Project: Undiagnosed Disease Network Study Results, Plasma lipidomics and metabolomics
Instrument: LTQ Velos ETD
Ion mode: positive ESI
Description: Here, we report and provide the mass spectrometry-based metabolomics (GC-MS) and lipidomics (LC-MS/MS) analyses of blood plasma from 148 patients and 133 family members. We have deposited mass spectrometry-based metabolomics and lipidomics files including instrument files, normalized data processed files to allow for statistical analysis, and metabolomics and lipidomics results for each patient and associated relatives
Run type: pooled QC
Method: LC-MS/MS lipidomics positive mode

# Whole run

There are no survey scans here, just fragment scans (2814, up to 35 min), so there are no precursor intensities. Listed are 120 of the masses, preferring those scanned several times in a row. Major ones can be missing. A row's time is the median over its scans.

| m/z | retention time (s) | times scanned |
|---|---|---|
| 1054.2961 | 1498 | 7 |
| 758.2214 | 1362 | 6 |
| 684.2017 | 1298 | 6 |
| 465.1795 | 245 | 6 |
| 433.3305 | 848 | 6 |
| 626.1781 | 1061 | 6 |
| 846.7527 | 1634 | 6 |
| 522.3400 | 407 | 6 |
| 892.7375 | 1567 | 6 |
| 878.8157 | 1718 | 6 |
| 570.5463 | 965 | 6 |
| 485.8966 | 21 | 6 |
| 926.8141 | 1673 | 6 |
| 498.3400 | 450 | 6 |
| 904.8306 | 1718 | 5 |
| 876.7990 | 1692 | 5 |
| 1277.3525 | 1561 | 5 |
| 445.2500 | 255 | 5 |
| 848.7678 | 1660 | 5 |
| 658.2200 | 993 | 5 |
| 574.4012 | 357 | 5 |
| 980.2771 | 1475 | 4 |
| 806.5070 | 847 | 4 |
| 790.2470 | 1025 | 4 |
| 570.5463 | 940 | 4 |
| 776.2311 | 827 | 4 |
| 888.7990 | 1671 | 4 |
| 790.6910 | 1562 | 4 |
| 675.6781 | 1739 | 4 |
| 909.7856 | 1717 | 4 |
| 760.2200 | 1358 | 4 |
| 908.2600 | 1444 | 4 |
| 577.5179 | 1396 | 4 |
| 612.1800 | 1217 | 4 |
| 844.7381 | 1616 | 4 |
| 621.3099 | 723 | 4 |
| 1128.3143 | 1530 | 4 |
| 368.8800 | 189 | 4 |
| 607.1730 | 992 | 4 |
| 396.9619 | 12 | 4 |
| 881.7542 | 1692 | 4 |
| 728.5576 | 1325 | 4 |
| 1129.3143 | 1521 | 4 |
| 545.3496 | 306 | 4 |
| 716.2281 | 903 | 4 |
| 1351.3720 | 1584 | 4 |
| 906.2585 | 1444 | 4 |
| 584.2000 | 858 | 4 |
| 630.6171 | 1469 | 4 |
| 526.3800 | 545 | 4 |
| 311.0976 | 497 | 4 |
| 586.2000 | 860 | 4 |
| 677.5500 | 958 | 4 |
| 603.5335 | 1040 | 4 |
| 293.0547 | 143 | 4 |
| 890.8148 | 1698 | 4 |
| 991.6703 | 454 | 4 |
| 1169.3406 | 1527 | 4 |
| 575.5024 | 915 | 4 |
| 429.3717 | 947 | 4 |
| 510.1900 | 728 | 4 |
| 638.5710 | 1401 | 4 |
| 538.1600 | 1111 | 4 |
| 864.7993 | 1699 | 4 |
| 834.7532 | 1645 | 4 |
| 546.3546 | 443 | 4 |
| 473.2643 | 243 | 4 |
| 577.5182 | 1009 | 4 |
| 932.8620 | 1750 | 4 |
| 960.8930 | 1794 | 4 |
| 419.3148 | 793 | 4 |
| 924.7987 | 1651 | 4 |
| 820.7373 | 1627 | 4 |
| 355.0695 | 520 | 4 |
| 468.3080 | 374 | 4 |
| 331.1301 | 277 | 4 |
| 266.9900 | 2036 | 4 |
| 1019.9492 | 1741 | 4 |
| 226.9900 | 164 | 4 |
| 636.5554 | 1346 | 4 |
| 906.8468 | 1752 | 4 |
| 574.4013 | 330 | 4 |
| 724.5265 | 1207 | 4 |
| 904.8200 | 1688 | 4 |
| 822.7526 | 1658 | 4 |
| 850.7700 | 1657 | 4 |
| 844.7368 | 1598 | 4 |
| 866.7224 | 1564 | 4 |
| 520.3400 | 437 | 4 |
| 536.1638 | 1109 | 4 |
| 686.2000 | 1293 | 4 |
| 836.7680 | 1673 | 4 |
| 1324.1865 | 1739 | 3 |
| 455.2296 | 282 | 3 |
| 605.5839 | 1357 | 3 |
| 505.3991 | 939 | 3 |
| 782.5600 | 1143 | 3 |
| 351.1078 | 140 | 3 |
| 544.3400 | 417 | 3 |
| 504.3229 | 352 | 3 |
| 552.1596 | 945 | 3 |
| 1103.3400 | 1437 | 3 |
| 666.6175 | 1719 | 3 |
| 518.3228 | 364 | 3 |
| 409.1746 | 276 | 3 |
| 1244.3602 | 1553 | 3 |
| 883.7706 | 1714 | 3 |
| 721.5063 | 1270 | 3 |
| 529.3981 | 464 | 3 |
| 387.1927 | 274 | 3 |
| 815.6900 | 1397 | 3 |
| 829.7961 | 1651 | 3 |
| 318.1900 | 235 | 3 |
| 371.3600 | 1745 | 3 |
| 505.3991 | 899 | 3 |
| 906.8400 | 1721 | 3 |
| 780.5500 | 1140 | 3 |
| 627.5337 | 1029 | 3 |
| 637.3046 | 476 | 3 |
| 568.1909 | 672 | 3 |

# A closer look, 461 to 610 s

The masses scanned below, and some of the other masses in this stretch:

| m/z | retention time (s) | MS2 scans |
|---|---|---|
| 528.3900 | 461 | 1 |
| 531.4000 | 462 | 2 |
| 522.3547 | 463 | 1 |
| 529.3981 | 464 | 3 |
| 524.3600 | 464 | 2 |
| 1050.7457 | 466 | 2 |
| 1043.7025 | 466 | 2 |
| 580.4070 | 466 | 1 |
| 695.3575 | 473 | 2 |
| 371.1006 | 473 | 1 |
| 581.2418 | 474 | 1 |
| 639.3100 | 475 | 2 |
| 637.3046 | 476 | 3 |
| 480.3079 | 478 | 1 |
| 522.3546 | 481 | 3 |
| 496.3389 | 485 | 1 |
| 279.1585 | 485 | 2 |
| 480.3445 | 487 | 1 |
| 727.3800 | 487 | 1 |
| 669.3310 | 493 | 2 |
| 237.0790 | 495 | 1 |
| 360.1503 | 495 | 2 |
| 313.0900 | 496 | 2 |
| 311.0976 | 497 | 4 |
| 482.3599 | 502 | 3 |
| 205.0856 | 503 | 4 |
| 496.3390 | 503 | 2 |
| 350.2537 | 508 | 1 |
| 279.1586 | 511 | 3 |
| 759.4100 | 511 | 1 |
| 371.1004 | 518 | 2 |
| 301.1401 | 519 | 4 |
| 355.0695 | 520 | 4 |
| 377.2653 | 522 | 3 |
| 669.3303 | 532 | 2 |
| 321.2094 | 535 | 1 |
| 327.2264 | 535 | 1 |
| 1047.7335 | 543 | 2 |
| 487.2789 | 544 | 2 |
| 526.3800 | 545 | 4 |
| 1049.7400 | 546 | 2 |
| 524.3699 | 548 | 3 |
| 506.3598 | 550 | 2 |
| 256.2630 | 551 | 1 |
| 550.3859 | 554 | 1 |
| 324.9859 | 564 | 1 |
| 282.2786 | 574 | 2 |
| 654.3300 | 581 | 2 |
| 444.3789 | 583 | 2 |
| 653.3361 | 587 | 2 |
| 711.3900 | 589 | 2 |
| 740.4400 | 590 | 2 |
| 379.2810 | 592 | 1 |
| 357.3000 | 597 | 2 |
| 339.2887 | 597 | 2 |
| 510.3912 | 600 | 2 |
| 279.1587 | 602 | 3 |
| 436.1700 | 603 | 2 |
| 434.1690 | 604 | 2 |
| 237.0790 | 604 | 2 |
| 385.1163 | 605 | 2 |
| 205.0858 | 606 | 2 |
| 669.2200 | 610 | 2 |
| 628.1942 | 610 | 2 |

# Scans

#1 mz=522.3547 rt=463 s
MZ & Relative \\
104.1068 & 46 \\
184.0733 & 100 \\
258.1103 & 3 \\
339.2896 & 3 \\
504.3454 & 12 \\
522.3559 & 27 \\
LPC 18:1, C26H52NO7P, [M+H]+; lysophosphatidylcholine by its class-specific fragments.
Assigned peaks:
- m/z 104.1068 C5H14NO+
- m/z 184.0733 C5H15NO4P+
- m/z 504.3454 C26H51NO6P+ (loss of H2O)
- m/z 522.3559 C26H53NO7P+ precursor

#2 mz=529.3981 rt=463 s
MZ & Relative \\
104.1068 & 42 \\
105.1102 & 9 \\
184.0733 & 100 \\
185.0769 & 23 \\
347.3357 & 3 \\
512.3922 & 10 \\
By mass alone: 104.1068 C5H14NO+. Formula candidates: C25H58N2O7P+ 0.21. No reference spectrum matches.

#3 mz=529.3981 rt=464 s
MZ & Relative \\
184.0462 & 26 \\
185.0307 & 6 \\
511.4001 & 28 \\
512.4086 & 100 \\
Best ion formula, uncertain: C32H53N2O4+. A better scan would help confirm this. Some main peaks are unassigned, so the spectrum may be mixed.

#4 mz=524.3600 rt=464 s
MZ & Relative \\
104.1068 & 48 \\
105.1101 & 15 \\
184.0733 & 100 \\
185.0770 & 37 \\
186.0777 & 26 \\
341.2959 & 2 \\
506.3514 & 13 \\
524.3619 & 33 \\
Best ion formula, uncertain: C26H53NO7P+. What was isolated is the M+2 isotope of that ion.

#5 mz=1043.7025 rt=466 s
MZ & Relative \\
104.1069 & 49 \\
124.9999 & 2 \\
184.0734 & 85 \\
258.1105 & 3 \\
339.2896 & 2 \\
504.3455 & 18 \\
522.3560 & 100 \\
Elutes with scan 1, and the two masses fit one molecule, C26H52NO7P, as [M+H]+ there and [2M+H]+ here. The ion is then C52H105N2O14P2+.
Assigned peaks:
- m/z 104.1069 C5H14NO+
- m/z 184.0734 C5H15NO4P+

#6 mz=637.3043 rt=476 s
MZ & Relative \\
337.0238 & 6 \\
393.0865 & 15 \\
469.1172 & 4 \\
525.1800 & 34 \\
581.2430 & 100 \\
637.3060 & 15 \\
Best ion formula, uncertain: C33H51O8P2+. Another ion of the same compound would help confirm this.
Assigned peaks:
- m/z 337.0238 C11H15O8P2+
- m/z 393.0865 C15H23O8P2+
- m/z 525.1800 C25H35O8P2+
- m/z 581.2430 C29H43O8P2+ (loss of C4H8)
- m/z 637.3060 C33H51O8P2+ precursor

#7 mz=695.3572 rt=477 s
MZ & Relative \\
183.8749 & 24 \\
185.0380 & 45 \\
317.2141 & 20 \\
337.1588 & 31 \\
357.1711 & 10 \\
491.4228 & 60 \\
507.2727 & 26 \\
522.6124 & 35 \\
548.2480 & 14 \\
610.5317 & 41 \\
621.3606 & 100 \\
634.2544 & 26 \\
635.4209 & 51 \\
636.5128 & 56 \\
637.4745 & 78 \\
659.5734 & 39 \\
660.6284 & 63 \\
Best ion formula, uncertain: C35H57N2O8P2+. Another ion of the same compound would help confirm this.

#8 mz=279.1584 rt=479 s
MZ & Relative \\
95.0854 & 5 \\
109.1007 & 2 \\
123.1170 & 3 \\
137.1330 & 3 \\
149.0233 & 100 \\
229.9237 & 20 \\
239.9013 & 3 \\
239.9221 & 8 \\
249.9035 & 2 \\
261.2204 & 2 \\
Likely formula C16H22O4 ([M+H]+, ion C16H23O4+).
Assigned peaks:
- m/z 95.0854 C7H11+
- m/z 149.0233 C8H5O3+

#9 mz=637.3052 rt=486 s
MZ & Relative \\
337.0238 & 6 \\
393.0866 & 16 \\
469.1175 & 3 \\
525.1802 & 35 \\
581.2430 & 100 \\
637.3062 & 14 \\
Best ion formula, uncertain: C33H51O8P2+. Another ion of the same compound would help confirm this.
Assigned peaks:
- m/z 337.0238 C11H15O8P2+
- m/z 393.0866 C15H23O8P2+
- m/z 525.1802 C25H35O8P2+
- m/z 581.2430 C29H43O8P2+ (loss of C4H8)
- m/z 637.3062 C33H51O8P2+ precursor

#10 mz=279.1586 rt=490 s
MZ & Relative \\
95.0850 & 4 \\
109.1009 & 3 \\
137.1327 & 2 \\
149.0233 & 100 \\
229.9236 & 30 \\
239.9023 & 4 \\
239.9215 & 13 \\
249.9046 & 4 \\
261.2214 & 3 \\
Likely formula C16H22O4 ([M+H]+, ion C16H23O4+). A better scan would help confirm this.
Assigned peaks:
- m/z 95.0850 C7H11+
- m/z 149.0233 C8H5O3+
Structure candidates for C16H22O4 [M+H]+, most likely first:
- Dibutyl phthalate, CCCCOC(=O)c1ccccc1C(=O)OCCCC, p=0.29
- Diisobutyl phthalate, CC(C)COC(=O)c1ccccc1C(=O)OCC(C)C, p=0.05
- Octyl hydrogen phthalate, CCCCCCCCOC(=O)c1ccccc1C(=O)O, p=0.05
- other, p=0.61

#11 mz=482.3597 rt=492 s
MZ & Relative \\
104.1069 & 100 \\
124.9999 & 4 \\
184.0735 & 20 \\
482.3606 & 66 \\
Probably LPC O-16:0, C24H52NO6P, as [M+H]+.
Assigned peaks:
- m/z 104.1069 C5H14NO+
- m/z 184.0735 C5H15NO4P+
- m/z 482.3606 C24H53NO6P+ precursor

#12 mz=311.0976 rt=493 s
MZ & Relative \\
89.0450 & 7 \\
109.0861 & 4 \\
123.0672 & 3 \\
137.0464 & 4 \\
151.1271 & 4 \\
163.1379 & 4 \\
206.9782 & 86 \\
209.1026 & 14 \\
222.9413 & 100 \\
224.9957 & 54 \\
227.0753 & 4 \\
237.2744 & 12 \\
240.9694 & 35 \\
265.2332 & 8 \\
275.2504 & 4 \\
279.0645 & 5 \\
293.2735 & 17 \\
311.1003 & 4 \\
Reads as siloxane background ion. A better scan would help confirm this.

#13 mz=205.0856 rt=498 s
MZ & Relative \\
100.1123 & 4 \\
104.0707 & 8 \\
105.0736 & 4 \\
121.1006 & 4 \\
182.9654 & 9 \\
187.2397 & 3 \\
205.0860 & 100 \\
Best ion formula, uncertain: C12H13O3+. A better scan would help confirm this.

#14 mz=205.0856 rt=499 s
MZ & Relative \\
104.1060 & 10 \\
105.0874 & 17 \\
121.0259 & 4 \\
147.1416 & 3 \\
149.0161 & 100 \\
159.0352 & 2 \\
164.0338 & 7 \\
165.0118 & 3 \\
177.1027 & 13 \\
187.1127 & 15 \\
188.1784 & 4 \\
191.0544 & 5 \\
Best ion formula, uncertain: C12H13O3+. A better scan would help confirm this. Some main peaks are unassigned, so the spectrum may be mixed.

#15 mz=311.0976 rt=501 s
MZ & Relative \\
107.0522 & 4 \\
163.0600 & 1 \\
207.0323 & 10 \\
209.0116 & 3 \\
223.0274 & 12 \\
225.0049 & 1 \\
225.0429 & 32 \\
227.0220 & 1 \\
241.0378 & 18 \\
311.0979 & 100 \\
Reads as siloxane background ion.

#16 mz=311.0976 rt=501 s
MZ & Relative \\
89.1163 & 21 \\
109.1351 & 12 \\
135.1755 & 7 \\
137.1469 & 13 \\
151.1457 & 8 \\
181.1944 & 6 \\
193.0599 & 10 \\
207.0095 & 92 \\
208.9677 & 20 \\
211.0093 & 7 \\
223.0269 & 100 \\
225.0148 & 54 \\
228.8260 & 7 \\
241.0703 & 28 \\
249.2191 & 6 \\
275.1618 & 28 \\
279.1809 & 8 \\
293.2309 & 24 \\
Reads as siloxane background ion. A better scan would help confirm this.

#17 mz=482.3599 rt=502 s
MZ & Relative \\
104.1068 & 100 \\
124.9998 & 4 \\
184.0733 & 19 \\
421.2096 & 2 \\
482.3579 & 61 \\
Probably LPC O-16:0, C24H52NO6P, as [M+H]+.
Assigned peaks:
- m/z 104.1068 C5H14NO+
- m/z 124.9998 C2H6O4P+
- m/z 184.0733 C5H15NO4P+
- m/z 482.3579 C24H53NO6P+ precursor

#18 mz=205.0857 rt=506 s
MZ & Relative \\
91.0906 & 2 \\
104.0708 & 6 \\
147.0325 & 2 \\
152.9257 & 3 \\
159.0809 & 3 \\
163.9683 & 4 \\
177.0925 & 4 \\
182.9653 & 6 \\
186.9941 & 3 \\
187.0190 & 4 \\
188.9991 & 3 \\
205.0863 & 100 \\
Best ion formula, uncertain: C12H13O3+. A better scan would help confirm this.

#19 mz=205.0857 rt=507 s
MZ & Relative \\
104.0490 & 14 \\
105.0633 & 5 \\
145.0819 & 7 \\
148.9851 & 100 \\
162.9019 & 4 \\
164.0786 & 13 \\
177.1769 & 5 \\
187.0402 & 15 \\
Best ion formula, uncertain: C12H13O3+. A better scan would help confirm this. Some main peaks are unassigned, so the spectrum may be mixed.

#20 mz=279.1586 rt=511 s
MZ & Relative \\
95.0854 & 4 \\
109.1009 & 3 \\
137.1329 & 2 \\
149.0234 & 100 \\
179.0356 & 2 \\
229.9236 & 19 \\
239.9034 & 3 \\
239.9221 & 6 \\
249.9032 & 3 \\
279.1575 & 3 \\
Likely formula C16H22O4 ([M+H]+, ion C16H23O4+).
Assigned peaks:
- m/z 149.0234 C8H5O3+
- m/z 279.1575 C16H23O4+ precursor

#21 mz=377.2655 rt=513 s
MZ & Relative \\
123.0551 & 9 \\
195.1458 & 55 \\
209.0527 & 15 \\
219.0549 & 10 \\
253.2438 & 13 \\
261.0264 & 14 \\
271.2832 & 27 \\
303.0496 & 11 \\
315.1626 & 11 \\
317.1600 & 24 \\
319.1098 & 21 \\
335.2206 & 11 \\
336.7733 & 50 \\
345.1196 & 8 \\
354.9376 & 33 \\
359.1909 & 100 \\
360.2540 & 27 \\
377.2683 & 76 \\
Best ion formula, uncertain: C21H38NaO4+. Another ion of the same compound would help confirm this. Some main peaks are unassigned, so the spectrum may be mixed.

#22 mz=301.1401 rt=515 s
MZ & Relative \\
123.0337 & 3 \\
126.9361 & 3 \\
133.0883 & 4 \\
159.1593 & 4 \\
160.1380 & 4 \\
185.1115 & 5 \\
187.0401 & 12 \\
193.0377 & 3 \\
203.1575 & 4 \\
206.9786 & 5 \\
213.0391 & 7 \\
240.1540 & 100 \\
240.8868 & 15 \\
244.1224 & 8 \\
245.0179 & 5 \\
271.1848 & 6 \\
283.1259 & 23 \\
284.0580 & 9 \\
Best ion formula, uncertain: C16H22NaO4+. A better scan would help confirm this. Some main peaks are unassigned, so the spectrum may be mixed.

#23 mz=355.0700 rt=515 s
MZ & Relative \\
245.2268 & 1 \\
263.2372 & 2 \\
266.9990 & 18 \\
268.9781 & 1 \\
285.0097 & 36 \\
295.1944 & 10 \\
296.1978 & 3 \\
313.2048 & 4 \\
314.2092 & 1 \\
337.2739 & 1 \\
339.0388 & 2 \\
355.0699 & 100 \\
Reads as siloxane background ion.

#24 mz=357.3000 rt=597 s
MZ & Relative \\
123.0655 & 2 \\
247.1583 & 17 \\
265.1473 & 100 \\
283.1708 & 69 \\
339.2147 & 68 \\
Ion formula C21H41O4+; adduct and structure open. A better scan would help confirm this. Some main peaks are unassigned, so the spectrum may be mixed.

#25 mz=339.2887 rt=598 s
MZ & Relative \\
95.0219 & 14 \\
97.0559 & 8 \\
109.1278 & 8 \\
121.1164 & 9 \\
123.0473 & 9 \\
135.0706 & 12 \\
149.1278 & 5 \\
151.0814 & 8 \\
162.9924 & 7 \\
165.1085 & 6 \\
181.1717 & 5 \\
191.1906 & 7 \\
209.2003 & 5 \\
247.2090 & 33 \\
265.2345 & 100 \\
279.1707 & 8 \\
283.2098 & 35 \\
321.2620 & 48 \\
Ion formula C21H39O3+; adduct and structure open. A better scan would help confirm this. Some main peaks are unassigned, so the spectrum may be mixed.

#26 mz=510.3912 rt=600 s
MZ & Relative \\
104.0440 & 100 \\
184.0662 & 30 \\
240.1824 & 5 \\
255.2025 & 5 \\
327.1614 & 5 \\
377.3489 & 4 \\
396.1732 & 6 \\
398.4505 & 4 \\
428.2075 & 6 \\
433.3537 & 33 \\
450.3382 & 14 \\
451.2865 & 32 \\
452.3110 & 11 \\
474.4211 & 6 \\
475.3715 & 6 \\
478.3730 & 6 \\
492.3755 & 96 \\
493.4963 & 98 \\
Best ion formula, uncertain: C26H57NO6P+.

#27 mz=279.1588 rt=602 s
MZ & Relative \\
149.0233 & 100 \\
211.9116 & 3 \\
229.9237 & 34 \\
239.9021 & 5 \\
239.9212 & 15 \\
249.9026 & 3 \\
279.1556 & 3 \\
[M+H]+ of C16H22O4; a weak lead is Dibutyl phthalate, CCCCOC(=O)c1ccccc1C(=O)OCCCC or something close to it.
Assigned peaks:
- m/z 149.0233 C8H5O3+
Structure candidates for C16H22O4 [M+H]+, most likely first:
- Dibutyl phthalate, CCCCOC(=O)c1ccccc1C(=O)OCCCC, p=0.35
- other, p=0.65

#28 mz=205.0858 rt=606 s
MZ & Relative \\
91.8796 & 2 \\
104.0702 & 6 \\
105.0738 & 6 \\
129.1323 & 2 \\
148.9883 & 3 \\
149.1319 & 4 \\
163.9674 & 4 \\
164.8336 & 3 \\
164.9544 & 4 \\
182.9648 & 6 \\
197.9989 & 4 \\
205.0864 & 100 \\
Best ion formula, uncertain: C12H13O3+. A better scan would help confirm this.

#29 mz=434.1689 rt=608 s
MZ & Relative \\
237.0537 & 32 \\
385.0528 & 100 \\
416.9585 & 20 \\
Best ion formula, uncertain: C22H26F2N3O2S+. A better scan would help confirm this. Some main peaks are unassigned, so the spectrum may be mixed.

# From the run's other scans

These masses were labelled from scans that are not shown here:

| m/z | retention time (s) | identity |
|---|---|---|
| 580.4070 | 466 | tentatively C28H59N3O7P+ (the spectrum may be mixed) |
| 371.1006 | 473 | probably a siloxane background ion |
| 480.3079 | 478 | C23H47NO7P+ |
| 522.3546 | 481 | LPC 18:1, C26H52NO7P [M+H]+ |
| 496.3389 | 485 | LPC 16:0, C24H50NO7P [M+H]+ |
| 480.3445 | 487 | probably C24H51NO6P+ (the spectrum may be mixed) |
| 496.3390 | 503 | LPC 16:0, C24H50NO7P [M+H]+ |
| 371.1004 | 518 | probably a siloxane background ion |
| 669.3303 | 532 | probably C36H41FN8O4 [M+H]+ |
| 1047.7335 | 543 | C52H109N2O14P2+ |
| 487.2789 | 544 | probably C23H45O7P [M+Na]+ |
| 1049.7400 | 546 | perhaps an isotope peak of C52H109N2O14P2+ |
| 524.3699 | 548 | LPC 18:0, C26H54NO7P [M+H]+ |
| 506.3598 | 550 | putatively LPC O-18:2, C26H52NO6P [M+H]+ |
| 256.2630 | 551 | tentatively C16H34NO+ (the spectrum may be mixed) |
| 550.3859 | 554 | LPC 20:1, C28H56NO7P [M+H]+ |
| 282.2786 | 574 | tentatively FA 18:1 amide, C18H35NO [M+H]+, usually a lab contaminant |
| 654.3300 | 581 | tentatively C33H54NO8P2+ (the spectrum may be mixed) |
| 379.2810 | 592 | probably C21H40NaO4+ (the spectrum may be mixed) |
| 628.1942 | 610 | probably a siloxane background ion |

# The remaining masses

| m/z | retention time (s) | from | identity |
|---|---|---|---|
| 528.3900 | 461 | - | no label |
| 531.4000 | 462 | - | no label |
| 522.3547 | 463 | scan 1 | LPC 18:1, C26H52NO7P [M+H]+ |
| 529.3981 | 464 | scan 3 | tentatively C32H53N2O4+ (the spectrum may be mixed) |
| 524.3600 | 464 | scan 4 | perhaps an isotope peak of C26H53NO7P+ |
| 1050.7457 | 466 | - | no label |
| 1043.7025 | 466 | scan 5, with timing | probably [2M+H]+ of the molecule that gives 522.3547 (LPC 18:1) |
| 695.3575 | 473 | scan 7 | tentatively C35H57N2O8P2+ |
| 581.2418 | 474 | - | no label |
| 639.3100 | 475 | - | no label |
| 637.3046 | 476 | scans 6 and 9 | tentatively C33H51O8P2+ |
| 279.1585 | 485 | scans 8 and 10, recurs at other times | probably C16H22O4 [M+H]+ (perhaps background, or a peak's tail) |
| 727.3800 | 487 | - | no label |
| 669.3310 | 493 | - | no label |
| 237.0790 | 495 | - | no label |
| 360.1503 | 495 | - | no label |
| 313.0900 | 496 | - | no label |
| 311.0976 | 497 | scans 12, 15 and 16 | probably a siloxane background ion |
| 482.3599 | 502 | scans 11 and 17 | likely LPC O-16:0, C24H52NO6P [M+H]+ |
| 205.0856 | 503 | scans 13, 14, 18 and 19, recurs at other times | tentatively C12H13O3+ (perhaps background, or a peak's tail) |
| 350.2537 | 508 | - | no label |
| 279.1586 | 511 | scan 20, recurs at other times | probably C16H22O4 [M+H]+ (perhaps background, or a peak's tail) |
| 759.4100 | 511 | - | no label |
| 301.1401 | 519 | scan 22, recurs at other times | tentatively C16H22NaO4+ (the spectrum may be mixed) (perhaps background, or a peak's tail) |
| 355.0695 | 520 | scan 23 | probably a siloxane background ion |
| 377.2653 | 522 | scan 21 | tentatively C21H38NaO4+ (the spectrum may be mixed) |
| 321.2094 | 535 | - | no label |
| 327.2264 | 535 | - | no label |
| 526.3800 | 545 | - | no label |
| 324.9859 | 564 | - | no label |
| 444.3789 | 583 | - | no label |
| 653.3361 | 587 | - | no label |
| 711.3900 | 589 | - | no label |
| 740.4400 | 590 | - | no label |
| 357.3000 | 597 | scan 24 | probably C21H41O4+ (the spectrum may be mixed) |
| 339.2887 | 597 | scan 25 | probably C21H39O3+ (the spectrum may be mixed) |
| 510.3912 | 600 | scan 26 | tentatively C26H57NO6P+ |
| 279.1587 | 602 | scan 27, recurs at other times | tentatively Dibutyl phthalate or an isomer, C16H22O4 [M+H]+, usually a lab contaminant (perhaps background, or a peak's tail) |
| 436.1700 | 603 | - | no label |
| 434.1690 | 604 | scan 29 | tentatively C22H26F2N3O2S+ (the spectrum may be mixed) |
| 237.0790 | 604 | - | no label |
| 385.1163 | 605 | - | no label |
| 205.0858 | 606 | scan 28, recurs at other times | tentatively C12H13O3+ (perhaps background, or a peak's tail) |
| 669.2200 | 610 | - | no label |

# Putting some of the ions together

- At 463 s, 2 masses probably come from one molecule, LPC 18:1 (C26H52NO7P): 522.3547 [M+H]+ and 1043.7025 [2M+H]+.